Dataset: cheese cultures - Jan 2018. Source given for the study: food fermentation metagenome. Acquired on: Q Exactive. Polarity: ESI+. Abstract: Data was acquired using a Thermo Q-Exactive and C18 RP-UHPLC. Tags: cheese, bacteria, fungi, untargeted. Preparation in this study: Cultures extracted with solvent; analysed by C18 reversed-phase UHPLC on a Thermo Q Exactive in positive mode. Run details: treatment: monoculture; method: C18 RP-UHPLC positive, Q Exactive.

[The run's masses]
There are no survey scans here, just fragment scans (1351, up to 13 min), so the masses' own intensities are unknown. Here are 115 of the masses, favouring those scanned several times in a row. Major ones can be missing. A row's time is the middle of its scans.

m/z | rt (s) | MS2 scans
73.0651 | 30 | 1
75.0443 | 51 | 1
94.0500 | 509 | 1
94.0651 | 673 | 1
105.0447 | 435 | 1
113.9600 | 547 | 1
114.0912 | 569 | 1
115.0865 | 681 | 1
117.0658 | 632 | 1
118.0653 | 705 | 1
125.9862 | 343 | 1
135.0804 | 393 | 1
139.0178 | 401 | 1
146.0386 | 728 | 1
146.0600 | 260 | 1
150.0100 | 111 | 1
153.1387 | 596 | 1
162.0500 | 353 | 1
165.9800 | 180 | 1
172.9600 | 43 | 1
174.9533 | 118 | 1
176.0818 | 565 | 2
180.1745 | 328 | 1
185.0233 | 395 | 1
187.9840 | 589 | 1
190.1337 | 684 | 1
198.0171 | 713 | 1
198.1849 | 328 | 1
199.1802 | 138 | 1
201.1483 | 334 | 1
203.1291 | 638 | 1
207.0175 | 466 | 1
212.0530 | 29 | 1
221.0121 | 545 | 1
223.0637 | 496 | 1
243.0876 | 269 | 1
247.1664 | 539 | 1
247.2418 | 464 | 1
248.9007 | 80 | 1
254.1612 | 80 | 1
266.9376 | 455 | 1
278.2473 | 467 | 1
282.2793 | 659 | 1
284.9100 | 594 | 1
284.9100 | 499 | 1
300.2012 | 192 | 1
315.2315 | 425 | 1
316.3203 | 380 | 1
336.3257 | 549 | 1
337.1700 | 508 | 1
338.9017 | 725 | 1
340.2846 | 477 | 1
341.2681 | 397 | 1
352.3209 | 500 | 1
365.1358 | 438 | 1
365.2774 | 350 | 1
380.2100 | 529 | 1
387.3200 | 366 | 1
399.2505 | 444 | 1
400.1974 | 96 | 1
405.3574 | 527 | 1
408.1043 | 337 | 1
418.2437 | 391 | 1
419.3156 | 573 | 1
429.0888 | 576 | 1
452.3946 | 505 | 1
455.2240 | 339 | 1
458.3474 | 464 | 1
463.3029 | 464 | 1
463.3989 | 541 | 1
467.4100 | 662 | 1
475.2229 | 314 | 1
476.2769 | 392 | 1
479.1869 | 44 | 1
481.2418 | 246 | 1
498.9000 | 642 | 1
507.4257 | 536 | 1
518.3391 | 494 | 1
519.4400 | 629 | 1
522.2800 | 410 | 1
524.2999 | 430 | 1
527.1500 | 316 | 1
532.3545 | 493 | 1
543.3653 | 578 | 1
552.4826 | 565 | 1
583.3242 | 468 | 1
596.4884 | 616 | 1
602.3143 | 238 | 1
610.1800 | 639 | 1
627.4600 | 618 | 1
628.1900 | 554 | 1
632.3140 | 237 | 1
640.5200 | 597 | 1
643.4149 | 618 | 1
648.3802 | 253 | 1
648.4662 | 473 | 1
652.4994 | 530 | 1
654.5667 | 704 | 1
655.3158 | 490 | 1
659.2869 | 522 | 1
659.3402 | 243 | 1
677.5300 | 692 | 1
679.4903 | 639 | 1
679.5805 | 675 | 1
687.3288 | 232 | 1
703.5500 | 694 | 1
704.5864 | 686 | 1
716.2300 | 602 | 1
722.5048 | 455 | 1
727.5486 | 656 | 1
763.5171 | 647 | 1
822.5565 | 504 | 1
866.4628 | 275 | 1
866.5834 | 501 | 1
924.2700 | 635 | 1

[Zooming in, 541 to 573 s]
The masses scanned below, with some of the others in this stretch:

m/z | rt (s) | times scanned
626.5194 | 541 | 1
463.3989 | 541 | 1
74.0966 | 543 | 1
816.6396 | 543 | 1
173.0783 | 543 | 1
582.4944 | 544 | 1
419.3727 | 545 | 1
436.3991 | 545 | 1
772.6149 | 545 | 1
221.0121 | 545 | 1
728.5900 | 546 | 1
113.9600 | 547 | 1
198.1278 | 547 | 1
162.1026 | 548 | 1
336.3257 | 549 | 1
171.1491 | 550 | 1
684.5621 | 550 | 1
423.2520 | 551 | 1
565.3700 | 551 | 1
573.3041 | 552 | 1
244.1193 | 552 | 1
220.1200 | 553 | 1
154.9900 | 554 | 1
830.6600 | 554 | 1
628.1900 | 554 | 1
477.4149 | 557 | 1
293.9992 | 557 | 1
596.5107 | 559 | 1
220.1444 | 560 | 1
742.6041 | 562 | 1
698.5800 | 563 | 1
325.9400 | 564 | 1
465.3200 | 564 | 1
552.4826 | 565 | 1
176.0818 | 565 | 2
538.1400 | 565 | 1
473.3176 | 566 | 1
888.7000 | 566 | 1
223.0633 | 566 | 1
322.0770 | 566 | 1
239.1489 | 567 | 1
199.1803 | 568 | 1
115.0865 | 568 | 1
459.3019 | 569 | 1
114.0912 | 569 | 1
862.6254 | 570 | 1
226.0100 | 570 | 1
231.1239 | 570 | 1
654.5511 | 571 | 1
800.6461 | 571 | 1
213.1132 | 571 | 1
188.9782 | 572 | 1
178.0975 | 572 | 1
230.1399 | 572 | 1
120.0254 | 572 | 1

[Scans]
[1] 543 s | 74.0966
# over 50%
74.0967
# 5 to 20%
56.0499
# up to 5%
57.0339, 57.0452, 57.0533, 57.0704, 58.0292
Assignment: Tentative composition C4H12N+.

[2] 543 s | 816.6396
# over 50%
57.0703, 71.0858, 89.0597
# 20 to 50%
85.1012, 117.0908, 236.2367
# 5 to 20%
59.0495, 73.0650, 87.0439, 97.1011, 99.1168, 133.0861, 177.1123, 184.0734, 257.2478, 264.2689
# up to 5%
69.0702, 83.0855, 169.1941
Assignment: The ion is C42H90NO13+. Estimated probability 0.98. Class: Organooxygen compounds.
Annotated peaks: 264.2689 = C18H34N+ | 257.2478 = C16H33O2+ | 236.2367 = C16H30N+ | 177.1123 = C8H17O4+ | 169.1941 = C12H25+ | 133.0861 = C6H13O3+ | 117.0908 = C6H13O2+ | 99.1168 = C7H15+ | 97.1011 = C7H13+ | 89.0597 = C4H9O2+ | 87.0439 = C4H7O2+ | 85.1012 = C6H13+ | 83.0855 = C6H11+ | 73.0650 = C4H9O+ | 71.0858 = C5H11+ | 69.0702 = C5H9+ | 59.0495 = C3H7O+ | 57.0703 = C4H9+

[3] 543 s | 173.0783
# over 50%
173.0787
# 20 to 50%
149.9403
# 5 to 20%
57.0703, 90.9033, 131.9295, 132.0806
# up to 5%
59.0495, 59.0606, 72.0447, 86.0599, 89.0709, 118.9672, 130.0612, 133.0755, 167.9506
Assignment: Likely inorganic or metal-containing ion. A better scan would help confirm this. Estimated probability 0.78.

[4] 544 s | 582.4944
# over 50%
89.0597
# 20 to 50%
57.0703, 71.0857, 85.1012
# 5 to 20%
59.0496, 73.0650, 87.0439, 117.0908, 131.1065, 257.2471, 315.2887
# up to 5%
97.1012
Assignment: C31H68NO8+; most likely C31H64O8 as [M+NH4]+. No structure assigned. Estimated probability 0.99. Class: Organooxygen compounds.
Annotated peaks: 315.2887 = C19H39O3+ | 257.2471 = C16H33O2+ | 131.1065 = C7H15O2+ | 117.0908 = C6H13O2+ | 97.1012 = C7H13+ | 87.0439 = C4H7O2+ | 85.1012 = C6H13+ | 73.0650 = C4H9O+ | 71.0857 = C5H11+ | 59.0496 = C3H7O+ | 57.0703 = C4H9+
Ranked candidates for C31H64O8 [M+NH4]+: CCCCCCCCCCCCOCC(C)OCC(C)OCC(C)OCC(C)OCC(C)OCCOCCO 9% | CCCCCCCCCCCCCOCC(C)OCC(C)OCC(C)OCC(C)OCCOCCOCCO 4% | other 87%

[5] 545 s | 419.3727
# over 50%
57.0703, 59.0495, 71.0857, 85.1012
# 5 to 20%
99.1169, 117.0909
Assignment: [M+H]+ of C24H50O5; a weak lead is CCCCCCCCCCCCOCC(C)OCC(C)OCC(C)OCC(C)O or something close to it. Estimated probability 0.55.
Annotated peaks: 117.0909 = C6H13O2+ | 99.1169 = C7H15+ | 85.1012 = C6H13+ | 71.0857 = C5H11+ | 59.0495 = C3H7O+ | 57.0703 = C4H9+

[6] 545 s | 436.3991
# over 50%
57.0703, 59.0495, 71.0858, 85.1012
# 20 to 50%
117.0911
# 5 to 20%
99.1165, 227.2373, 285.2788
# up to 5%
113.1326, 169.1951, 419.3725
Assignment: Elutes with scan 5, and the two masses fit one molecule, C24H50O5, as [M+H]+ there and [M+NH4]+ here. [M+NH4]+ of C24H50O5; a weak lead is CCCCCCCCCCCCOCC(C)OCC(C)OCC(C)OCC(C)O or something close to it. Estimated probability 0.56.
Annotated peaks: 419.3725 = C24H51O5+ | 227.2373 = C15H31O+ | 169.1951 = C12H25+ | 117.0911 = C6H13O2+ | 113.1326 = C8H17+ | 99.1165 = C7H15+ | 85.1012 = C6H13+ | 71.0858 = C5H11+ | 59.0495 = C3H7O+ | 57.0703 = C4H9+

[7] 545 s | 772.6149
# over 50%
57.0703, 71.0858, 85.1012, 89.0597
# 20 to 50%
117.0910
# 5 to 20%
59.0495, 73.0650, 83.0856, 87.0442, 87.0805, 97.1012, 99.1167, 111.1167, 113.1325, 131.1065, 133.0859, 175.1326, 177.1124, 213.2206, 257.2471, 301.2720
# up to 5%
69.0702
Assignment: [M+NH4]+ of C40H82O12; a weak lead is CCCCCCCCCCCCCCCCCCOCCOCCOCCOCCOCCOCCOCCOCCOCCOCCOCCO or something close to it. Estimated probability 0.57.
Annotated peaks: 257.2471 = C16H33O2+ | 213.2206 = C14H29O+ | 177.1124 = C8H17O4+ | 175.1326 = C9H19O3+ | 133.0859 = C6H13O3+ | 131.1065 = C7H15O2+ | 117.0910 = C6H13O2+ | 113.1325 = C8H17+ | 111.1167 = C8H15+ | 99.1167 = C7H15+ | 97.1012 = C7H13+ | 89.0597 = C4H9O2+ | 87.0805 = C5H11O+ | 87.0442 = C4H7O2+ | 85.1012 = C6H13+ | 83.0856 = C6H11+ | 73.0650 = C4H9O+ | 71.0858 = C5H11+ | 69.0702 = C5H9+ | 59.0495 = C3H7O+ | 57.0703 = C4H9+

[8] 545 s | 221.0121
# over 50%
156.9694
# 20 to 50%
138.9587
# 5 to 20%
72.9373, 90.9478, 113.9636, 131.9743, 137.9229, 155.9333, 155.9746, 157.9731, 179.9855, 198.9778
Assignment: Likely inorganic or metal-containing ion. Estimated probability 0.80.

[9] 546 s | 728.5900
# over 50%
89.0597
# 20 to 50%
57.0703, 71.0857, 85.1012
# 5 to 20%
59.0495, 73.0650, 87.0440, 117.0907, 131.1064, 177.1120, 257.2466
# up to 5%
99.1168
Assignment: [M+NH4]+ of C38H78O11; a weak lead is CCCCCCCCCCCCCCCCCCOCCOCCOCCOCCOCCOCCOCCOCCOCCOCCO or something close to it. Estimated probability 0.67.
Annotated peaks: 257.2466 = C16H33O2+ | 131.1064 = C7H15O2+ | 117.0907 = C6H13O2+ | 99.1168 = C7H15+ | 87.0440 = C4H7O2+ | 85.1012 = C6H13+ | 73.0650 = C4H9O+ | 71.0857 = C5H11+ | 59.0495 = C3H7O+ | 57.0703 = C4H9+

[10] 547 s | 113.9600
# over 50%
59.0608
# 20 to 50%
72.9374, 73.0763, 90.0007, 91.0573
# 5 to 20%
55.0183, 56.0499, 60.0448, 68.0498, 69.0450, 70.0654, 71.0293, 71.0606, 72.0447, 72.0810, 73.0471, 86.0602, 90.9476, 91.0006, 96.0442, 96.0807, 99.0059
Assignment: No confident formula. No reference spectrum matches.

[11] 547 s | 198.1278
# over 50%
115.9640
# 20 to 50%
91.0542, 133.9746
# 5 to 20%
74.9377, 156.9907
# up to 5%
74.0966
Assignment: The ion is C14H16N+. Much of the strong signal is not assigned to this ion.

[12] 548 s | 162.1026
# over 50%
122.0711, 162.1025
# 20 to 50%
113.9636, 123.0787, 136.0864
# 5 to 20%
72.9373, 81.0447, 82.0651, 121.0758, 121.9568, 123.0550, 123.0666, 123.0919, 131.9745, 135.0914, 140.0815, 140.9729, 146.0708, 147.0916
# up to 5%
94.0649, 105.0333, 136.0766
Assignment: Tentative composition C9H12N3+. Estimated probability 0.81.
Annotated peaks: 162.1025 = C9H12N3+ precursor | 146.0708 = C8H8N3+ | 136.0864 = C7H10N3+ | 135.0914 = C8H11N2+ | 123.0919 = C7H11N2+ | 123.0787 = C6H9N3+• | 122.0711 = C6H8N3+ | 121.0758 = C7H9N2+ | 94.0649 = C6H8N+ | 82.0651 = C5H8N+ | 81.0447 = C4H5N2+

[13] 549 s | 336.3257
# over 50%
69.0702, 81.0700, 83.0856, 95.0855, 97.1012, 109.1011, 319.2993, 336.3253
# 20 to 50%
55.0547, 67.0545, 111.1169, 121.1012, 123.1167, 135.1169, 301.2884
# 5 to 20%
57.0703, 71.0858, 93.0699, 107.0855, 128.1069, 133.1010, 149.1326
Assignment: A weak lead: FA 22:2 amide, C22H41NO, [M+H]+. Estimated probability 0.92.
Annotated peaks: 336.3253 = C22H42NO+ precursor | 319.2993 = C22H39O+ | 301.2884 = C22H37+ | 149.1326 = C11H17+ | 135.1169 = C10H15+ | 133.1010 = C10H13+ | 128.1069 = C7H14NO+ | 123.1167 = C9H15+ | 121.1012 = C9H13+ | 111.1169 = C8H15+ | 109.1011 = C8H13+ | 107.0855 = C8H11+ | 97.1012 = C7H13+ | 95.0855 = C7H11+ | 93.0699 = C7H9+ | 83.0856 = C6H11+ | 81.0700 = C6H9+ | 71.0858 = C5H11+ | 69.0702 = C5H9+ | 67.0545 = C5H7+ | 57.0703 = C4H9+ | 55.0547 = C4H7+

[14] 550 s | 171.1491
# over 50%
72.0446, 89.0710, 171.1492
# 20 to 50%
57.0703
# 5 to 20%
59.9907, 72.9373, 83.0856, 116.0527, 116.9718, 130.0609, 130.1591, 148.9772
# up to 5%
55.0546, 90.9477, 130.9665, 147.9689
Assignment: [M+H]+ of C9H18N2O; best candidate, uncertain: 3-Cyclohexyl-1,1-dimethylurea, CN(C)C(=O)NC1CCCCC1. Estimated probability 0.52.
Annotated peaks: 171.1492 = C9H19N2O+ precursor | 89.0710 = C3H9N2O+ | 83.0856 = C6H11+ | 72.0446 = C3H6NO+ | 57.0703 = C4H9+ | 55.0546 = C4H7+
Ranked candidates for C9H18N2O [M+H]+: 3-Cyclohexyl-1,1-dimethylurea, CN(C)C(=O)NC1CCCCC1 52% | other 48%

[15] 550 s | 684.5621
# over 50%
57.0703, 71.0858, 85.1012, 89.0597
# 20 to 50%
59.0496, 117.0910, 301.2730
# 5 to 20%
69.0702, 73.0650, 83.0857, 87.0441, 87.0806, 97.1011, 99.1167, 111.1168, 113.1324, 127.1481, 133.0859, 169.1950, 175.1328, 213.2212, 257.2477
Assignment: C36H78NO10+; most likely C36H74O10 as [M+NH4]+. No structure assigned. Estimated probability 0.96.
Annotated peaks: 301.2730 = C18H37O3+ | 257.2477 = C16H33O2+ | 213.2212 = C14H29O+ | 175.1328 = C9H19O3+ | 169.1950 = C12H25+ | 127.1481 = C9H19+ | 117.0910 = C6H13O2+ | 113.1324 = C8H17+ | 111.1168 = C8H15+ | 99.1167 = C7H15+ | 97.1011 = C7H13+ | 87.0806 = C5H11O+ | 87.0441 = C4H7O2+ | 85.1012 = C6H13+ | 83.0857 = C6H11+ | 73.0650 = C4H9O+ | 71.0858 = C5H11+ | 69.0702 = C5H9+ | 59.0496 = C3H7O+ | 57.0703 = C4H9+
Ranked candidates for C36H74O10 [M+NH4]+: CCCCCCCCCCCCOCC(C)OCC(C)OCC(C)OCC(C)OCC(C)OCC(C)OCCOCCOCCO 23% | CCCCCCCCCCCCCCCCCCOCCOCCOCCOCCOCCOCCOCCOCCOCCO 6% | CCCCCCCCCCCCCCOCC(C)OCC(C)OCC(C)OCC(C)OCCOCCOCCOCCOCCO 4% | other 67%

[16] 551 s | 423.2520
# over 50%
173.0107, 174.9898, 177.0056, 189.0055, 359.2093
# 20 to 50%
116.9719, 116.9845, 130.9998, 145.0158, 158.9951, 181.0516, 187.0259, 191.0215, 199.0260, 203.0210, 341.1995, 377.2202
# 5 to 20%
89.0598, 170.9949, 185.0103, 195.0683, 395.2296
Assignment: By mass alone: 89.0598 C4H9O2+. Possible markers: 89.0598 (polyethylene glycol unit). No confident formula. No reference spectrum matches.

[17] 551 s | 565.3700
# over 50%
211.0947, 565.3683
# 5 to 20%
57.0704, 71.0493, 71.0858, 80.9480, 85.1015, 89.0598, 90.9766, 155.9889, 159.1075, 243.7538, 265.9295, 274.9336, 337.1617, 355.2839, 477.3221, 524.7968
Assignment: By mass alone: 89.0598 C4H9O2+, 85.1015 C6H13+, 71.0858 C5H11+, 71.0493 C4H7O+, 57.0704 C4H9+. Possible markers: 89.0598 (polyethylene glycol unit). No confident formula. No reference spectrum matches.

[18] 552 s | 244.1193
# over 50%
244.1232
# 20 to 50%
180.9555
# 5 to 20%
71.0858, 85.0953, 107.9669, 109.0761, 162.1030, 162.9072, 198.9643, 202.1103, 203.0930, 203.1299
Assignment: By mass alone: 109.0761 C6H9N2+, 71.0858 C5H11+. No confident formula. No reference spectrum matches.

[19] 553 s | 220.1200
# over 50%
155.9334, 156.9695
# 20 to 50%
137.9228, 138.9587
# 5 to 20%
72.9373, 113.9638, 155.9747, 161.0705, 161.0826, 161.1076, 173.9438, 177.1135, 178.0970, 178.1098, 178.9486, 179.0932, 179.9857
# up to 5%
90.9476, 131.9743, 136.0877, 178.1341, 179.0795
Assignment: Precursor loses HNCO to 177.1135. By mass alone: 161.1076 C10H13N2+. No confident formula. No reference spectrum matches.

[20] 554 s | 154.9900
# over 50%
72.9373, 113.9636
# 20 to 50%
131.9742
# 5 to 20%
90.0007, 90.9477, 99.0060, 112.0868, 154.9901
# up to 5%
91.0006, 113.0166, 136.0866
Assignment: Likely inorganic or metal-containing ion. Estimated probability 0.80.

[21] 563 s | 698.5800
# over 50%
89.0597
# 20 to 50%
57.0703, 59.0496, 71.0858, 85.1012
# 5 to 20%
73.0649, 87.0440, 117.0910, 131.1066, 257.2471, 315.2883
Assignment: [M+NH4]+ of C37H76O10; a weak lead is CCCCCCCCCCCCCCOCC(C)OCC(C)OCC(C)OCC(C)OCC(C)OCCOCCOCCOCCO or something close to it. Estimated probability 0.52. Class: Organooxygen compounds.
Annotated peaks: 315.2883 = C19H39O3+ | 257.2471 = C16H33O2+ | 131.1066 = C7H15O2+ | 117.0910 = C6H13O2+ | 87.0440 = C4H7O2+ | 85.1012 = C6H13+ | 73.0649 = C4H9O+ | 71.0858 = C5H11+ | 59.0496 = C3H7O+ | 57.0703 = C4H9+

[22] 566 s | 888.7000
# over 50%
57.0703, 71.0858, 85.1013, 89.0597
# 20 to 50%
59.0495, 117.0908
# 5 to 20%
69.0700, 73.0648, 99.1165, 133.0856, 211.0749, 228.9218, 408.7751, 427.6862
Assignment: C46H98NO14+; most likely C46H94O14 as [M+NH4]+. No structure assigned. Estimated probability 0.71.
Annotated peaks: 211.0749 = C14H11O2+ | 133.0856 = C6H13O3+ | 117.0908 = C6H13O2+ | 99.1165 = C7H15+ | 89.0597 = C4H9O2+ | 85.1013 = C6H13+ | 73.0648 = C4H9O+ | 71.0858 = C5H11+ | 69.0700 = C5H9+ | 59.0495 = C3H7O+ | 57.0703 = C4H9+

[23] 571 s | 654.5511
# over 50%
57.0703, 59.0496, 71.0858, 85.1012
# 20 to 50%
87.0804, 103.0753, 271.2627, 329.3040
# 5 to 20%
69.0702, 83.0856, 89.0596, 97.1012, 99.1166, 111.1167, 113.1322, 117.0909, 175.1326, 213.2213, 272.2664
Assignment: [M+NH4]+ of C35H72O9; a weak lead is CCCCCCCCCCCCCCOCC(C)OCC(C)OCC(C)OCC(C)OCC(C)OCCOCCOCCO or something close to it. Estimated probability 0.51.
Annotated peaks: 329.3040 = C20H41O3+ | 271.2627 = C17H35O2+ | 213.2213 = C14H29O+ | 175.1326 = C9H19O3+ | 117.0909 = C6H13O2+ | 113.1322 = C8H17+ | 111.1167 = C8H15+ | 103.0753 = C5H11O2+ | 99.1166 = C7H15+ | 97.1012 = C7H13+ | 87.0804 = C5H11O+ | 85.1012 = C6H13+ | 83.0856 = C6H11+ | 71.0858 = C5H11+ | 69.0702 = C5H9+ | 59.0496 = C3H7O+ | 57.0703 = C4H9+
Ranked candidates for C35H72O9 [M+NH4]+: CCCCCCCCCCCCCCOCC(C)OCC(C)OCC(C)OCC(C)OCC(C)OCCOCCOCCO 33% | CCCCCCCCCCCCCCCOCC(C)OCC(C)OCC(C)OCC(C)OCCOCCOCCOCCO 10% | CCCCCCCCCCCCCOCC(C)OCC(C)OCC(C)OCC(C)OCC(C)OCC(C)OCCOCCO 7% | other 50%

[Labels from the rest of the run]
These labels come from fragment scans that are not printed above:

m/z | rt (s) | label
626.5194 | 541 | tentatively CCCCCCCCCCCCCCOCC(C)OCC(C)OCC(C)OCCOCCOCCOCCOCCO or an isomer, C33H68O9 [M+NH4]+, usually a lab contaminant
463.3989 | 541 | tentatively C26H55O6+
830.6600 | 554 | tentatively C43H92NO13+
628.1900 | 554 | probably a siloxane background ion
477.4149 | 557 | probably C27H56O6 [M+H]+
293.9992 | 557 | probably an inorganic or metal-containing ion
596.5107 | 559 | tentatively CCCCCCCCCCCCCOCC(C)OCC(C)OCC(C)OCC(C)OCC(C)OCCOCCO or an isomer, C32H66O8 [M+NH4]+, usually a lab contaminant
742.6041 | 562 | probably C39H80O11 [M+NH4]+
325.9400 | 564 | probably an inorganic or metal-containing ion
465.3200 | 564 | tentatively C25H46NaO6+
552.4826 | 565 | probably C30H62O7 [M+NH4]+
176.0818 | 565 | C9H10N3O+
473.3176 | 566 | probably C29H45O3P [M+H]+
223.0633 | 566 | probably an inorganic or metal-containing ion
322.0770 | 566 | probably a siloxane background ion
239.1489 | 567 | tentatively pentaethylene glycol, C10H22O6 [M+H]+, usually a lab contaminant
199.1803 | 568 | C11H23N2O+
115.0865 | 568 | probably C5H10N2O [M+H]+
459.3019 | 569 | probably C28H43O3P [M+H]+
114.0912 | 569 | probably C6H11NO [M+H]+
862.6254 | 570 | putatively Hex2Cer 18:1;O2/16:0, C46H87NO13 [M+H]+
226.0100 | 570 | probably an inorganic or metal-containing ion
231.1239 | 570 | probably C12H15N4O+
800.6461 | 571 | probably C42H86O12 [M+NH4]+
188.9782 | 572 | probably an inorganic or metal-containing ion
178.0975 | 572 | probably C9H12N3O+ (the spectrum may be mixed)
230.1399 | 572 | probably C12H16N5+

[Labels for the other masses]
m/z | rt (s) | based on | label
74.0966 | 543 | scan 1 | tentatively C4H12N+
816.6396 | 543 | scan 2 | C42H90NO13+
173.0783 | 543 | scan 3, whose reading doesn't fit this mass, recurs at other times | unknown (perhaps background, or a peak's tail)
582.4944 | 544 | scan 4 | probably C31H64O8 [M+NH4]+, in a PEG-type series, so probably a contaminant
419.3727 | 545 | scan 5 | tentatively CCCCCCCCCCCCOCC(C)OCC(C)OCC(C)OCC(C)O or an isomer, C24H50O5 [M+H]+, usually a lab contaminant
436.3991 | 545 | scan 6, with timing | probably [M+NH4]+ of the molecule that gives 419.3727 (tentatively CCCCCCCCCCCCOCC(C)OCC(C)OCC(C)OCC(C)O or an isomer), usually a lab contaminant
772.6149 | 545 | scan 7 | tentatively CCCCCCCCCCCCCCCCCCOCCOCCOCCOCCOCCOCCOCCOCCOCCOCCOCCO or an isomer, C40H82O12 [M+NH4]+, usually a lab contaminant
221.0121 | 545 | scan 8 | probably an inorganic or metal-containing ion
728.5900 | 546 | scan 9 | tentatively CCCCCCCCCCCCCCCCCCOCCOCCOCCOCCOCCOCCOCCOCCOCCOCCO or an isomer, C38H78O11 [M+NH4]+, usually a lab contaminant
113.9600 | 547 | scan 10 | unknown
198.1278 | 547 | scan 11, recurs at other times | probably C14H16N+ (the spectrum may be mixed) (perhaps background, or a peak's tail)
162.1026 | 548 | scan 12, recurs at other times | tentatively C9H12N3+ (perhaps background, or a peak's tail)
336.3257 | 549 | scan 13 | tentatively FA 22:2 amide, C22H41NO [M+H]+, usually a lab contaminant
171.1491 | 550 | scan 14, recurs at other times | tentatively 3-Cyclohexyl-1,1-dimethylurea, C9H18N2O [M+H]+ (perhaps background, or a peak's tail)
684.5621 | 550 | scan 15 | probably C36H74O10 [M+NH4]+
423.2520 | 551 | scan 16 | unknown
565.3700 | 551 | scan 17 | unknown
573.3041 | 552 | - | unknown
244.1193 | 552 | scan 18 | unknown
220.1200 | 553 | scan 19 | unknown
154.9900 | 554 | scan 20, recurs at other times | probably an inorganic or metal-containing ion (perhaps background, or a peak's tail)
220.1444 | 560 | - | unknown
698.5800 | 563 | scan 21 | tentatively CCCCCCCCCCCCCCOCC(C)OCC(C)OCC(C)OCC(C)OCC(C)OCCOCCOCCOCCO or an isomer, C37H76O10 [M+NH4]+, usually a lab contaminant
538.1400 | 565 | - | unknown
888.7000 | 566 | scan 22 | probably C46H94O14 [M+NH4]+
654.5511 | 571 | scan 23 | tentatively CCCCCCCCCCCCCCOCC(C)OCC(C)OCC(C)OCC(C)OCC(C)OCCOCCOCCO or an isomer, C35H72O9 [M+NH4]+, usually a lab contaminant
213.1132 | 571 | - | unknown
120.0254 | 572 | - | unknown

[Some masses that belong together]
- At 545 s, 2 masses probably come from one molecule, tentatively CCCCCCCCCCCCOCC(C)OCC(C)OCC(C)OCC(C)O or an isomer (C24H50O5), usually a lab contaminant: 419.3727 [M+H]+ and 436.3991 [M+NH4]+.